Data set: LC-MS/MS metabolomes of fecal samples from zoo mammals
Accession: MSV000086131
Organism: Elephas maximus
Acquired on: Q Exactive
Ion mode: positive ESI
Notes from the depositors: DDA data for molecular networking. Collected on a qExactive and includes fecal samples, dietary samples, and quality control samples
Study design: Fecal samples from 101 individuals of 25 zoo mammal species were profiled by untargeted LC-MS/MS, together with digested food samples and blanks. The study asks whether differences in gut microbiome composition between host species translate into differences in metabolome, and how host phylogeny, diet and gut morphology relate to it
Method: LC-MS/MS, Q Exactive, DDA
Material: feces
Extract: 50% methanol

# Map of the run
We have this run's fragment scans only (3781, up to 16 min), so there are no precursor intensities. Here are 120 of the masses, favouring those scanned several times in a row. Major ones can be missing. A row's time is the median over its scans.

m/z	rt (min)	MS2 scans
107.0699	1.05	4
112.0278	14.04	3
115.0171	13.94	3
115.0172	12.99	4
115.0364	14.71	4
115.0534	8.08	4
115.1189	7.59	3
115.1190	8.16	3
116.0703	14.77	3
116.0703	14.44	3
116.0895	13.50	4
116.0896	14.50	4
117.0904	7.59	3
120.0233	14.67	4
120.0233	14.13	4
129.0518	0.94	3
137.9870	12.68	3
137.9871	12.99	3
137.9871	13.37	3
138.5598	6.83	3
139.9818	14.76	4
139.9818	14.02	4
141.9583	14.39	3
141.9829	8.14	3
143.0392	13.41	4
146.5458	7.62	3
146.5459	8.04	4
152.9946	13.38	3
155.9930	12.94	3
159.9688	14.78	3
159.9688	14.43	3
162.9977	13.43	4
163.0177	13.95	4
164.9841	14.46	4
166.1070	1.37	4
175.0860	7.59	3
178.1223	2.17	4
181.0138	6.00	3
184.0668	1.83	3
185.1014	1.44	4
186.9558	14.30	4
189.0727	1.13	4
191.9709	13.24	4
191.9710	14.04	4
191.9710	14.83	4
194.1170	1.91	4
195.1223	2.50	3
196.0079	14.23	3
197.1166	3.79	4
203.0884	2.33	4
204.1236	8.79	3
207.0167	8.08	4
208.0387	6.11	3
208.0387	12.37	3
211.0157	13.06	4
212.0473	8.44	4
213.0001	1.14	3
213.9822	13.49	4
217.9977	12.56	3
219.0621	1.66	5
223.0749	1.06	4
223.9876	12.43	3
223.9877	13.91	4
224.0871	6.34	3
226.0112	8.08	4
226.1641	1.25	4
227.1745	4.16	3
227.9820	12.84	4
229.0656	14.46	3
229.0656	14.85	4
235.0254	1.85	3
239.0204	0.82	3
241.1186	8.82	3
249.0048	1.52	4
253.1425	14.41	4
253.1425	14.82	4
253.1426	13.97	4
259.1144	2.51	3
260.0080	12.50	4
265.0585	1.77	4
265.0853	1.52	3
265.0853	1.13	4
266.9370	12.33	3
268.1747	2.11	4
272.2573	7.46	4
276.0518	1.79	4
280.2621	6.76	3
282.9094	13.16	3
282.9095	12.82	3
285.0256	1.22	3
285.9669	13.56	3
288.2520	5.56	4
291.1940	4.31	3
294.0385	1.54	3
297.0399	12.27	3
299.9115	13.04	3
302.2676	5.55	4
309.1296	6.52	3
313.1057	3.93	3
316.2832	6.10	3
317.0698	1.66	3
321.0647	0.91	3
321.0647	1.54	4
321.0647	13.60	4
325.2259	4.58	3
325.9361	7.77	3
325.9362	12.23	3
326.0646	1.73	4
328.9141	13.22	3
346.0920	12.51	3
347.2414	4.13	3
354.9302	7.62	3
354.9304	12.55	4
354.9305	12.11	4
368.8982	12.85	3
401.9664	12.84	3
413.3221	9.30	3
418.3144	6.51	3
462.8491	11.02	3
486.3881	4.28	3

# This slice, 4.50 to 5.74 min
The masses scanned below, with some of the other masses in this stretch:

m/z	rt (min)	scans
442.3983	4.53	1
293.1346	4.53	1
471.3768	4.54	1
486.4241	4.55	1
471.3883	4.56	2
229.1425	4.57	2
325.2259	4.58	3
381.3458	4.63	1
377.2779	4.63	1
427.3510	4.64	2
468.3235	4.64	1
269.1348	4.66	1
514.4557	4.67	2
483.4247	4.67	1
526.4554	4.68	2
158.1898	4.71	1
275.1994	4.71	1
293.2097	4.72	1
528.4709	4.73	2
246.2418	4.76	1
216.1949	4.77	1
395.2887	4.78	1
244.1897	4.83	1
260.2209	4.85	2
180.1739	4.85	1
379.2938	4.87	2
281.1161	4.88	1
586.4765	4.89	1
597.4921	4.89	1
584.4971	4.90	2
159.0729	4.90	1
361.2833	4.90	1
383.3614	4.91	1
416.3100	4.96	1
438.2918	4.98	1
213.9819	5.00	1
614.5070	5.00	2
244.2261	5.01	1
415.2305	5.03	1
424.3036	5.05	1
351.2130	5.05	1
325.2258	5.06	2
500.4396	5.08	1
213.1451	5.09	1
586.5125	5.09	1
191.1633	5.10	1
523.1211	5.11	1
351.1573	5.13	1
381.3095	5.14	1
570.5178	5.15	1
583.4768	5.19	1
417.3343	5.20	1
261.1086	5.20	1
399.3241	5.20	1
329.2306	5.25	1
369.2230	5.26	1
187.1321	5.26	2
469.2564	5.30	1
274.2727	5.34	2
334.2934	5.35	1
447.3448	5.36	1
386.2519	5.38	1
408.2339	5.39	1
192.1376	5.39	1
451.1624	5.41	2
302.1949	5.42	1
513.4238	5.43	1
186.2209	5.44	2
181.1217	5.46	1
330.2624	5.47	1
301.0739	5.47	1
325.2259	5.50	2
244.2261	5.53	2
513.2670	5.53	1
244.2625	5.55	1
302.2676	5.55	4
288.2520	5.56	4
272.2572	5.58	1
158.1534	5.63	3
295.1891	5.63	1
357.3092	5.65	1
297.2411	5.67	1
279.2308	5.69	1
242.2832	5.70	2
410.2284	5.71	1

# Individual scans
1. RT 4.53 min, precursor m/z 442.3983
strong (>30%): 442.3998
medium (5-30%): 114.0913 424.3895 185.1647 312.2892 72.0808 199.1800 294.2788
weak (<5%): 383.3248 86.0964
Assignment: The ion is C25H52N3O3+.
Peak assignments:
- 72.0808 C4H10N+
- 86.0964 C5H12N+
- 114.0913 C6H12NO+
- 185.1647 C10H21N2O+
- 199.1800 C11H23N2O+
- 294.2788 C19H36NO+
- 312.2892 C19H38NO2+
- 424.3895 C25H50N3O2+
- 442.3998 C25H52N3O3+ precursor

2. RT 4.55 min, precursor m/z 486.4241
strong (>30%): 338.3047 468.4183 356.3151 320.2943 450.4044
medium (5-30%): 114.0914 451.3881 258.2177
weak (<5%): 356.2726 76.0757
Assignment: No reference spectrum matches. No confident formula. Neutral losses: 2 H2O to 450.4044. By mass alone: 114.0914 C6H12NO+.

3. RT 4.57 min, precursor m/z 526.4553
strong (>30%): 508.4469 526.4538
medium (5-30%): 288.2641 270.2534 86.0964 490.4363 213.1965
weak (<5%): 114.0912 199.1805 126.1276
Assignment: Likely formula C30H59N3O4 ([M+H]+, ion C30H60N3O4+).
Peak assignments:
- 86.0964 C5H12N+
- 114.0912 C6H12NO+
- 213.1965 C12H25N2O+
- 270.2534 C15H32N3O+
- 288.2641 C15H34N3O2+
- 490.4363 C30H56N3O2+
- 508.4469 C30H58N3O3+
- 526.4538 C30H60N3O4+ precursor

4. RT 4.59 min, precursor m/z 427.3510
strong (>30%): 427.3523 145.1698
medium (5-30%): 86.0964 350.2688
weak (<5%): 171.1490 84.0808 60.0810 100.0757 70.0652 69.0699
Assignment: Best ion formula, uncertain: C24H47N2O4+.
Peak assignments:
- 60.0810 C3H10N+
- 69.0699 C5H9+
- 70.0652 C4H8N+
- 84.0808 C5H10N+
- 86.0964 C5H12N+
- 100.0757 C5H10NO+
- 145.1698 C8H21N2+
- 171.1490 C9H19N2O+
- 350.2688 C21H36NO3+
- 427.3523 C24H47N2O4+ precursor

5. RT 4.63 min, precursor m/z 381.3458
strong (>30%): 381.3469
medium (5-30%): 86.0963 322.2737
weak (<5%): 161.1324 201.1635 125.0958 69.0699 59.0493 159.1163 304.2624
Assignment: Best ion formula, uncertain: C23H45N2O2+.
Peak assignments:
- 59.0493 C3H7O+
- 69.0699 C5H9+
- 86.0963 C5H12N+
- 125.0958 C8H13O+
- 159.1163 C12H15+
- 161.1324 C12H17+
- 201.1635 C15H21+
- 304.2624 C20H34NO+
- 322.2737 C20H36NO2+
- 381.3469 C23H45N2O2+ precursor

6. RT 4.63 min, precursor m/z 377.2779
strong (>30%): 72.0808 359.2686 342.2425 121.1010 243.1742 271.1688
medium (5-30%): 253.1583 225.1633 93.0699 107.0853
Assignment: Likely formula C22H36N2O3 ([M+H]+, ion C22H37N2O3+).
Peak assignments:
- 72.0808 C4H10N+
- 93.0699 C7H9+
- 107.0853 C8H11+
- 121.1010 C9H13+
- 243.1742 C17H23O+
- 342.2425 C22H32NO2+
- 359.2686 C22H35N2O2+

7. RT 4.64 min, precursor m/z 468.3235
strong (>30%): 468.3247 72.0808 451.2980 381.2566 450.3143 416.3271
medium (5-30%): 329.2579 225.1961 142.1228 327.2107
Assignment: The ion is C25H46N3O3S+.
Peak assignments:
- 72.0808 C4H10N+
- 142.1228 C8H16NO+
- 225.1961 C13H25N2O+
- 327.2107 C17H31N2O2S+
- 329.2579 C21H33N2O+
- 381.2566 C21H37N2O2S+
- 416.3271 C25H42N3O2+
- 450.3143 C25H44N3O2S+
- 451.2980 C25H43N2O3S+
- 468.3247 C25H46N3O3S+ precursor

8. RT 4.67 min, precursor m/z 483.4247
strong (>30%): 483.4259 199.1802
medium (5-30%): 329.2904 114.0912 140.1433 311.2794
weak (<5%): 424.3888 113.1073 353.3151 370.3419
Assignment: Best ion formula, uncertain: C27H55N4O3+.
Peak assignments:
- 113.1073 C6H13N2+
- 114.0912 C6H12NO+
- 140.1433 C9H18N+
- 199.1802 C11H23N2O+
- 311.2794 C17H35N4O+
- 329.2904 C17H37N4O2+
- 353.3151 C21H41N2O2+
- 370.3419 C21H44N3O2+
- 424.3888 C25H50N3O2+
- 483.4259 C27H55N4O3+ precursor

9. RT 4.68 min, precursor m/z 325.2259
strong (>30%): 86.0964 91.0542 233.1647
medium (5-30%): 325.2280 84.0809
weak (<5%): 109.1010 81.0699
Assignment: The ion is C21H29N2O+. Likely class: Carboxylic acids and derivatives.
Peak assignments:
- 84.0809 C5H10N+
- 86.0964 C5H12N+
- 91.0542 C7H7+
- 233.1647 C14H21N2O+
- 325.2280 C21H29N2O+ precursor

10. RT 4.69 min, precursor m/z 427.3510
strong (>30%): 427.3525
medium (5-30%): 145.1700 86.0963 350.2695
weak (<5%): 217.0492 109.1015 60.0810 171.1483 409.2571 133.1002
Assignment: Best ion formula, uncertain: C24H47N2O4+.
Peak assignments:
- 60.0810 C3H10N+
- 86.0963 C5H12N+
- 109.1015 C8H13+
- 133.1002 C10H13+
- 145.1700 C8H21N2+
- 171.1483 C9H19N2O+
- 350.2695 C21H36NO3+
- 427.3525 C24H47N2O4+ precursor

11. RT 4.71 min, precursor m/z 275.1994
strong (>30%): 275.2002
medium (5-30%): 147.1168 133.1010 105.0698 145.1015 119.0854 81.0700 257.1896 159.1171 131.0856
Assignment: The ion is C18H27O2+. Likely class: Fatty Acyls.
Peak assignments:
- 81.0700 C6H9+
- 105.0698 C8H9+
- 119.0854 C9H11+
- 131.0856 C10H11+
- 133.1010 C10H13+
- 145.1015 C11H13+
- 147.1168 C11H15+
- 159.1171 C12H15+
- 257.1896 C18H25O+
- 275.2002 C18H27O2+ precursor

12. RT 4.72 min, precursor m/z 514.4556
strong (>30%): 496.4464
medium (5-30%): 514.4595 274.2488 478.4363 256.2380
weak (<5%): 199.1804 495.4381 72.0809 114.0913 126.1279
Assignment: Likely formula C29H59N3O4 ([M+H]+, ion C29H60N3O4+).
Peak assignments:
- 199.1804 C11H23N2O+
- 256.2380 C14H30N3O+
- 274.2488 C14H32N3O2+
- 478.4363 C29H56N3O2+
- 496.4464 C29H58N3O3+
- 514.4595 C29H60N3O4+ precursor

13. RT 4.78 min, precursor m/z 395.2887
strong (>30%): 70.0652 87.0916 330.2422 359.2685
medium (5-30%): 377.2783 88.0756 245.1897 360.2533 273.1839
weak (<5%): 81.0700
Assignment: Likely formula C22H38N2O4 ([M+H]+, ion C22H39N2O4+).
Peak assignments:
- 70.0652 C4H8N+
- 81.0700 C6H9+
- 87.0916 C4H11N2+
- 88.0756 C4H10NO+
- 245.1897 C17H25O+
- 330.2422 C21H32NO2+
- 359.2685 C22H35N2O2+
- 360.2533 C22H34NO3+
- 377.2783 C22H37N2O3+

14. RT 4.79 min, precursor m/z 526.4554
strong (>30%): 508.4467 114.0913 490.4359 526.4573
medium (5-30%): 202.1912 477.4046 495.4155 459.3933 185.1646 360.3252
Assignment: Likely formula C30H59N3O4 ([M+H]+, ion C30H60N3O4+).
Peak assignments:
- 114.0913 C6H12NO+
- 185.1646 C10H21N2O+
- 202.1912 C10H24N3O+
- 459.3933 C29H51N2O2+
- 477.4046 C29H53N2O3+
- 490.4359 C30H56N3O2+
- 495.4155 C29H55N2O4+
- 508.4467 C30H58N3O3+
- 526.4573 C30H60N3O4+ precursor

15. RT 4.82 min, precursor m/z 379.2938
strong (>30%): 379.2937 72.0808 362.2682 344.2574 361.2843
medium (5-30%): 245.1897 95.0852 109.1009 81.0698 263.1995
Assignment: Likely formula C22H38N2O3 ([M+H]+, ion C22H39N2O3+).
Peak assignments:
- 72.0808 C4H10N+
- 81.0698 C6H9+
- 95.0852 C7H11+
- 109.1009 C8H13+
- 245.1897 C17H25O+
- 263.1995 C17H27O2+
- 344.2574 C22H34NO2+
- 361.2843 C22H37N2O2+
- 362.2682 C22H36NO3+
- 379.2937 C22H39N2O3+ precursor

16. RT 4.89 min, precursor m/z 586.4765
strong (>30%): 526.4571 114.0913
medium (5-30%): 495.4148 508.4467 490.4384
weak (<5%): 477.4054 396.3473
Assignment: Best ion formula, uncertain: C32H64N3O6+.
Peak assignments:
- 114.0913 C6H12NO+
- 477.4054 C29H53N2O3+
- 495.4148 C29H55N2O4+
- 508.4467 C30H58N3O3+
- 526.4571 C30H60N3O4+

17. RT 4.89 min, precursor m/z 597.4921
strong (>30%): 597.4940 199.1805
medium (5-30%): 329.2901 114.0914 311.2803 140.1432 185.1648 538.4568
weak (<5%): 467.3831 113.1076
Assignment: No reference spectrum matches. Formula candidates: C33H65N4O5+, score 0.27. By mass alone: 140.1432 C9H18N+, 114.0914 C6H12NO+.

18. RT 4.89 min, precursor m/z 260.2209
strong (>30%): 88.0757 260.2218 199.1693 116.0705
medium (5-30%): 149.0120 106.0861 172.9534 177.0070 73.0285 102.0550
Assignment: Likely formula C14H29NO3 ([M+H]+, ion C14H30NO3+).
Ranked candidates for C14H29NO3 [M+H]+:
- N,N-bis(2-hydroxyethyl)decanamide, CCCCCCCCCC(=O)N(CCO)CCO: 0.41
- something else: 0.59
Peak assignments:
- 73.0285 C3H5O2+
- 88.0757 C4H10NO+
- 102.0550 C4H8NO2+
- 106.0861 C4H12NO2+
- 116.0705 C5H10NO2+
- 199.1693 C12H23O2+
- 260.2218 C14H30NO3+ precursor

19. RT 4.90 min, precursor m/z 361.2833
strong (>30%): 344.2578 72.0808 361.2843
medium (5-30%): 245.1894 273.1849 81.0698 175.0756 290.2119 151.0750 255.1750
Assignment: Elutes with scan 15, and together they fit one molecule, C22H38N2O3, as [M+H]+ there and [M+H-H2O]+ here. That would make the ion C22H37N2O2+.
Peak assignments:
- 72.0808 C4H10N+
- 81.0698 C6H9+
- 151.0750 C9H11O2+
- 175.0756 C11H11O2+
- 245.1894 C17H25O+
- 273.1849 C18H25O2+
- 290.2119 C18H28NO2+
- 344.2578 C22H34NO2+
- 361.2843 C22H37N2O2+ precursor

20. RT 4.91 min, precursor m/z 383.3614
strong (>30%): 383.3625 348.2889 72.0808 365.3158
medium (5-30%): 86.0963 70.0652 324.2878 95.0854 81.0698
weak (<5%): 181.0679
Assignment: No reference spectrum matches. No confident formula. By mass alone: 95.0854 C7H11+, 86.0963 C5H12N+, 81.0698 C6H9+, 72.0808 C4H10N+, 70.0652 C4H8N+. Often a marker: 86.0963 (leucine or isoleucine immonium), 70.0652 (proline immonium); isomers are possible.

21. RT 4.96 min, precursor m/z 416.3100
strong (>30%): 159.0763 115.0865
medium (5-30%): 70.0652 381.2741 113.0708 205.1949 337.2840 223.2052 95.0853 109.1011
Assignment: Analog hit: 3-hydroxytetradecanoyl citrulline | CCCCCCCCCCCC(O)CC(=O)NC(CCCNC(N)=O)C(=O)O | [M+H]+ | delta +14.0157 | +CH2. That gives C21H41N3O5 ([M+H]+). Most simply one more CH2 (methylated form or homolog), position undetermined. Treat the relationship as a lead only.
Peak assignments:
- 70.0652 C4H8N+
- 95.0853 C7H11+
- 109.1011 C8H13+
- 113.0708 C5H9N2O+
- 115.0865 C5H11N2O+
- 159.0763 C6H11N2O3+
- 205.1949 C15H25+
- 223.2052 C15H27O+
- 337.2840 C20H37N2O2+
- 381.2741 C21H37N2O4+

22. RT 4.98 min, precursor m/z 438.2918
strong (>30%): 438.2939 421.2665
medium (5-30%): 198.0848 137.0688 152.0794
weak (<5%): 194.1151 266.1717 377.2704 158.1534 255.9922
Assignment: Comes out with scan 21, and the two masses fit one molecule, C21H41N3O5, as [M+H]+ there and [M+Na]+ here. So this ion is probably C21H41N3NaO5+.
Ranked candidates for C21H41N3O5 [M+Na]+:
- CCCCCCCCCCCCC(O)CC(=O)NC(CCCNC(N)=O)C(=O)O (in silico): 0.19
- something else: 0.81
Peak assignments:
- 137.0688 C5H10N2NaO+
- 152.0794 C5H11N3NaO+
- 198.0848 C6H13N3NaO3+
- 421.2665 C21H38N2NaO5+
- 438.2939 C21H41N3NaO5+ precursor

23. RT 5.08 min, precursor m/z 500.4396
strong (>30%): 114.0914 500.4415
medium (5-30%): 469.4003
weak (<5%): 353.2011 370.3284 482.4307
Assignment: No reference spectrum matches. Formula candidates: C28H58N3O4+, score 0.30. Neutral losses: CH5N to 469.4003. By mass alone: 114.0914 C6H12NO+.

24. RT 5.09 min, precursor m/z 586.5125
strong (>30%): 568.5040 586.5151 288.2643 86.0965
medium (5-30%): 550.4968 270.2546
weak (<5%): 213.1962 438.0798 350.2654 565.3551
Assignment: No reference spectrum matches. Formula candidates: C33H68N3O5+, score 0.61. The first would be C33H67N3O5 as [M+H]+. Under C33H68N3O5+: fragments: 568.5040 C33H66N3O4+, 288.2643 C15H34N3O2+, 270.2546 C15H32N3O+, 86.0965 C5H12N+. Neutral losses: H2O to 568.5040.

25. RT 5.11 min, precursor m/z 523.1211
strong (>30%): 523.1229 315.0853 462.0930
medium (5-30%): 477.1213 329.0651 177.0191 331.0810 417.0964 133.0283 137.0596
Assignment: Likely formula C27H22O11 ([M+H]+, ion C27H23O11+).
Peak assignments:
- 133.0283 C8H5O2+
- 137.0596 C8H9O2+
- 177.0191 C9H5O4+
- 315.0853 C17H15O6+
- 329.0651 C17H13O7+
- 331.0810 C17H15O7+
- 417.0964 C24H17O7+
- 462.0930 C25H18O9+•
- 523.1229 C27H23O11+ precursor

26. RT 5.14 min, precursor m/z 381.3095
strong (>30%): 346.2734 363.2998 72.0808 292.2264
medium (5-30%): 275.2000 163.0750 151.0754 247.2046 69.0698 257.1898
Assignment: The ion is C22H41N2O3+.
Peak assignments:
- 69.0698 C5H9+
- 72.0808 C4H10N+
- 151.0754 C9H11O2+
- 163.0750 C10H11O2+
- 247.2046 C17H27O+
- 292.2264 C18H30NO2+
- 346.2734 C22H36NO2+
- 363.2998 C22H39N2O2+

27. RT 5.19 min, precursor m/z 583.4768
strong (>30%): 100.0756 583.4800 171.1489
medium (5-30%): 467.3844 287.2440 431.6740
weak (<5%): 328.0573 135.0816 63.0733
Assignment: Best ion formula, uncertain: C32H63N4O5+. Another ion of the same compound would help confirm this.
Peak assignments:
- 100.0756 C5H10NO+
- 171.1489 C9H19N2O+
- 287.2440 C14H31N4O2+
- 467.3844 C27H51N2O4+
- 583.4800 C32H63N4O5+ precursor

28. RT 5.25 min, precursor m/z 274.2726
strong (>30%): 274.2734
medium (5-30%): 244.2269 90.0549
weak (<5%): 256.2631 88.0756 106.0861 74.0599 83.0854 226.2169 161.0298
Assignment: Likely formula C16H35NO2 ([M+H]+, ion C16H36NO2+).
Peak assignments:
- 74.0599 C3H8NO+
- 83.0854 C6H11+
- 88.0756 C4H10NO+
- 90.0549 C3H8NO2+
- 106.0861 C4H12NO2+
- 226.2169 C14H28NO+
- 244.2269 C14H30NO2+
- 256.2631 C16H34NO+
- 274.2734 C16H36NO2+ precursor

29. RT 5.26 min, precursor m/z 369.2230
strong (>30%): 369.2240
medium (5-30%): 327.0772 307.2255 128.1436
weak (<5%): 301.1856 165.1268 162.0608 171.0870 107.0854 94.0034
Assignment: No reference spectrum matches. No confident formula. By mass alone: 171.0870 C6H11N4O2+, 128.1436 C8H18N+, 107.0854 C8H11+.

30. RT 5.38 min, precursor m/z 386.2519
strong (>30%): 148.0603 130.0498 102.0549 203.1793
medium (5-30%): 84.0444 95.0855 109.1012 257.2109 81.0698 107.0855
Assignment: Likely formula C20H35NO6 ([M+H]+, ion C20H36NO6+). Likely class: Carboxylic acids and derivatives.
Peak assignments:
- 81.0698 C6H9+
- 84.0444 C4H6NO+
- 95.0855 C7H11+
- 102.0549 C4H8NO2+
- 107.0855 C8H11+
- 109.1012 C8H13+
- 130.0498 C5H8NO3+
- 148.0603 C5H10NO4+
- 203.1793 C15H23+
- 257.2109 C15H29O3+

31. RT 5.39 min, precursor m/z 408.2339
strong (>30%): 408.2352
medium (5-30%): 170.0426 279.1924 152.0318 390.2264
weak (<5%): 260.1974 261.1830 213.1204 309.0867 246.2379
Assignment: Appears at about the same time as scan 30, and together they fit one molecule, C20H35NO6, as [M+H]+ there and [M+Na]+ here. The ion is then C20H35NNaO6+.
Peak assignments:
- 152.0318 C5H7NNaO3+
- 170.0426 C5H9NNaO4+
- 260.1974 C15H27NNaO+
- 261.1830 C15H26NaO2+
- 279.1924 C15H28NaO3+
- 408.2352 C20H35NNaO6+ precursor

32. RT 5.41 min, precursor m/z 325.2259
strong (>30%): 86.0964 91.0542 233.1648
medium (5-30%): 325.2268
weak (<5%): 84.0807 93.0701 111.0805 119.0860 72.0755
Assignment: The ion is C21H29N2O+. Likely class: Carboxylic acids and derivatives.
Peak assignments:
- 86.0964 C5H12N+
- 91.0542 C7H7+
- 233.1648 C14H21N2O+
- 325.2268 C21H29N2O+ precursor

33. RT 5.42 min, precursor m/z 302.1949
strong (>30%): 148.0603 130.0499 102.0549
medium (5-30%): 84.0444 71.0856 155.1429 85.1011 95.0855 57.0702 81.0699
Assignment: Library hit: Glu-C10:0; C15H27NO5; [M+H]+; CCCCCCCCCC(=O)NC(CCC(=O)O)C(=O)O.
Peak assignments:
- 57.0702 C4H9+ (*CCCC)
- 71.0856 C5H11+ (*CCCCC)
- 81.0699 C6H9+
- 84.0444 C4H6NO+
- 85.1011 C6H13+ (*CCCCCC)
- 95.0855 C7H11+
- 102.0549 C4H8NO2+
- 130.0499 C5H8NO3+
- 148.0603 C5H10NO4+ (*NC(CCC(=O)O)C(=O)O)
- 155.1429 C10H19O+ (*C(=O)CCCCCCCCC)

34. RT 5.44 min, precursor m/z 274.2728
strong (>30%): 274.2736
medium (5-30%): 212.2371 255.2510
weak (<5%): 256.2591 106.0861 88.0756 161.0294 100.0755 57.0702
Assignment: Likely formula C16H35NO2 ([M+H]+, ion C16H36NO2+).
Ranked candidates:
- Palmitic acid, CCCCCCCCCCCCCCCC(=O)O as [M+NH4]+: 0.08
- Lauryldiethanolamine, CCCCCCCCCCCCN(CCO)CCO as [M+H]+: 0.06
- something else: 0.86
Peak assignments:
- 57.0702 C4H9+
- 88.0756 C4H10NO+
- 100.0755 C5H10NO+
- 106.0861 C4H12NO2+
- 212.2371 C14H30N+
- 274.2736 C16H36NO2+ precursor

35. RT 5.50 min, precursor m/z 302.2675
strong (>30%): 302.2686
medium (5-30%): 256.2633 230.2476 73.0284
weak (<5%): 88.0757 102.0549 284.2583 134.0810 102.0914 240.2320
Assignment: Likely formula C17H35NO3 ([M+H]+, ion C17H36NO3+).
Peak assignments:
- 73.0284 C3H5O2+
- 88.0757 C4H10NO+
- 102.0549 C4H8NO2+
- 102.0914 C5H12NO+
- 134.0810 C5H12NO3+
- 230.2476 C14H32NO+
- 240.2320 C15H30NO+
- 256.2633 C16H34NO+
- 284.2583 C17H34NO2+
- 302.2686 C17H36NO3+ precursor

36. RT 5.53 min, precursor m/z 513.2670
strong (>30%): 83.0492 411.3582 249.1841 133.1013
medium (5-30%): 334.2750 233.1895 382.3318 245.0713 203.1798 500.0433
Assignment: Best ion formula, uncertain: C26H41O10+.
Ranked candidates for C26H40O10 [M+H]+:
- C=CC(C)(CC=CC(C)(C)OO)OC1OC(CO)C(OC(=O)C(C)=CC)C(OC(=O)C(C)=CC)C1O: 0.12
- something else: 0.88
Peak assignments:
- 83.0492 C5H7O+
- 133.1013 C10H13+
- 203.1798 C15H23+
- 233.1895 C16H25O+
- 249.1841 C16H25O2+

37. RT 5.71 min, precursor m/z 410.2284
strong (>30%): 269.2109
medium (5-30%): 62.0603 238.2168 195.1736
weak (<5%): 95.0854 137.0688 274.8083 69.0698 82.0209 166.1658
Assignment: Fragments are those of a lysophosphatidylethanolamine. Mass fits LPE 13:1, C18H36NO7P, as [M+H]+.
Peak assignments:
- 62.0603 C2H8NO+
- 195.1736 C13H23O+
- 238.2168 C15H28NO+
- 269.2109 C16H29O3+

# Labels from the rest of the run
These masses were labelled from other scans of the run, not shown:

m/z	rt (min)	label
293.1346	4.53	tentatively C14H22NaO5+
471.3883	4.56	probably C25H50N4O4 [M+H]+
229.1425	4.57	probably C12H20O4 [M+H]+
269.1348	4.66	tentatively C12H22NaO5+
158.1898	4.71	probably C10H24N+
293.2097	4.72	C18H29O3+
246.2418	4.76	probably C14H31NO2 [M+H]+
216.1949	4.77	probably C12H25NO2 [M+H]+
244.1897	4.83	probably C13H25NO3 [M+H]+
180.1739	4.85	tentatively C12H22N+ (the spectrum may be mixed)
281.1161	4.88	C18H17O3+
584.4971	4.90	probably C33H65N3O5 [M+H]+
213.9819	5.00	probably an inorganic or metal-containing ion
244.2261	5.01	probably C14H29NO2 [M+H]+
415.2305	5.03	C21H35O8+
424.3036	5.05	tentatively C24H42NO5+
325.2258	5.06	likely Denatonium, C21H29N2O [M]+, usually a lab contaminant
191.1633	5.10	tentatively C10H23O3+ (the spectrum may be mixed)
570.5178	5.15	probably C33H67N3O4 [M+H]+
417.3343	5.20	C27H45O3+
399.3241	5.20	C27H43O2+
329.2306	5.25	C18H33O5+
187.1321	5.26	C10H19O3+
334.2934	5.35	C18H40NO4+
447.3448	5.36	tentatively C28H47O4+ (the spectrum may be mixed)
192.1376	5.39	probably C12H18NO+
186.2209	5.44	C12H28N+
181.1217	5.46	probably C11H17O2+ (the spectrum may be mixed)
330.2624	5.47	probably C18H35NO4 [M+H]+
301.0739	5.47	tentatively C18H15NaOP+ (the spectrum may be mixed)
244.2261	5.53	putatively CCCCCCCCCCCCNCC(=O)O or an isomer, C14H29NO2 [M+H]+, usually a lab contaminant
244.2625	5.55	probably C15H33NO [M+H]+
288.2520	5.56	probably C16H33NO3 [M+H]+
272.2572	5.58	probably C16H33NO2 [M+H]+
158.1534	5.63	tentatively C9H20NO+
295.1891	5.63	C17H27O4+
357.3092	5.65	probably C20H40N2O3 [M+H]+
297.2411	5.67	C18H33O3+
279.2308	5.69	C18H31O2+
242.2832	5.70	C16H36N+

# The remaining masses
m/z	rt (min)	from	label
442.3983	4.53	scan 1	C25H52N3O3+
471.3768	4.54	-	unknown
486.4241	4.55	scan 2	unknown
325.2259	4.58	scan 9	C21H29N2O+
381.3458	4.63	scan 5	tentatively C23H45N2O2+
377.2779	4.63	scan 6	probably C22H36N2O3 [M+H]+
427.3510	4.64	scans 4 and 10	tentatively C24H47N2O4+
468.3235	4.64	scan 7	C25H46N3O3S+
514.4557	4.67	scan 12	probably C29H59N3O4 [M+H]+
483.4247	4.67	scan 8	tentatively C27H55N4O3+
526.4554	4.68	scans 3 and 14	probably C30H59N3O4 [M+H]+
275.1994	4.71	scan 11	C18H27O2+
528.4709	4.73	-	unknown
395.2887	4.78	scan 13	probably C22H38N2O4 [M+H]+
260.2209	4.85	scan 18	probably C14H29NO3 [M+H]+
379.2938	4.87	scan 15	probably C22H38N2O3 [M+H]+
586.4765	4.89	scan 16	tentatively C32H64N3O6+
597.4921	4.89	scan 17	unknown
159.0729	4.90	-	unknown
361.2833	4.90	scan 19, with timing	probably [M+H-H2O]+ of the molecule that gives 379.2938 (C22H38N2O3)
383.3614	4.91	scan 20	unknown
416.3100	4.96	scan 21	probably C21H41N3O5 [M+H]+
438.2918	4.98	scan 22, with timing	probably [M+Na]+ of the molecule that gives 416.3100 (C21H41N3O5)
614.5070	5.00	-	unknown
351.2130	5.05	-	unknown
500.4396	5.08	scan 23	unknown
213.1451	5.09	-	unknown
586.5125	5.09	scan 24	unknown
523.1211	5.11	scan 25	probably C27H22O11 [M+H]+
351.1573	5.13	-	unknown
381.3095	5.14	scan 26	C22H41N2O3+
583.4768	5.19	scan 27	tentatively C32H63N4O5+
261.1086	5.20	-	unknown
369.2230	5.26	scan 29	unknown
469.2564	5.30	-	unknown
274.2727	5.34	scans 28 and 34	probably C16H35NO2 [M+H]+
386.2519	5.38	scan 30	probably C20H35NO6 [M+H]+
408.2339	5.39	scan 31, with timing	probably [M+Na]+ of the molecule that gives 386.2519 (C20H35NO6)
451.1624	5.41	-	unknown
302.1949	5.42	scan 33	putatively Glu-C10:0, C15H27NO5 [M+H]+
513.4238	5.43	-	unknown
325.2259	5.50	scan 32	C21H29N2O+
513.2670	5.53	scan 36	tentatively C26H41O10+
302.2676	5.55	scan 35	probably C17H35NO3 [M+H]+
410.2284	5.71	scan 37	LPE 13:1, C18H36NO7P [M+H]+

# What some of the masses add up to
- At 4.87 min, 2 masses probably come from one molecule, C22H38N2O3: 379.2938 [M+H]+ and 361.2833 [M+H-H2O]+.
- At 4.96 min, 2 masses probably come from one molecule, C21H41N3O5: 416.3100 [M+H]+ and 438.2918 [M+Na]+.
- At 5.38 min, 2 masses probably come from one molecule, C20H35NO6: 386.2519 [M+H]+ and 408.2339 [M+Na]+.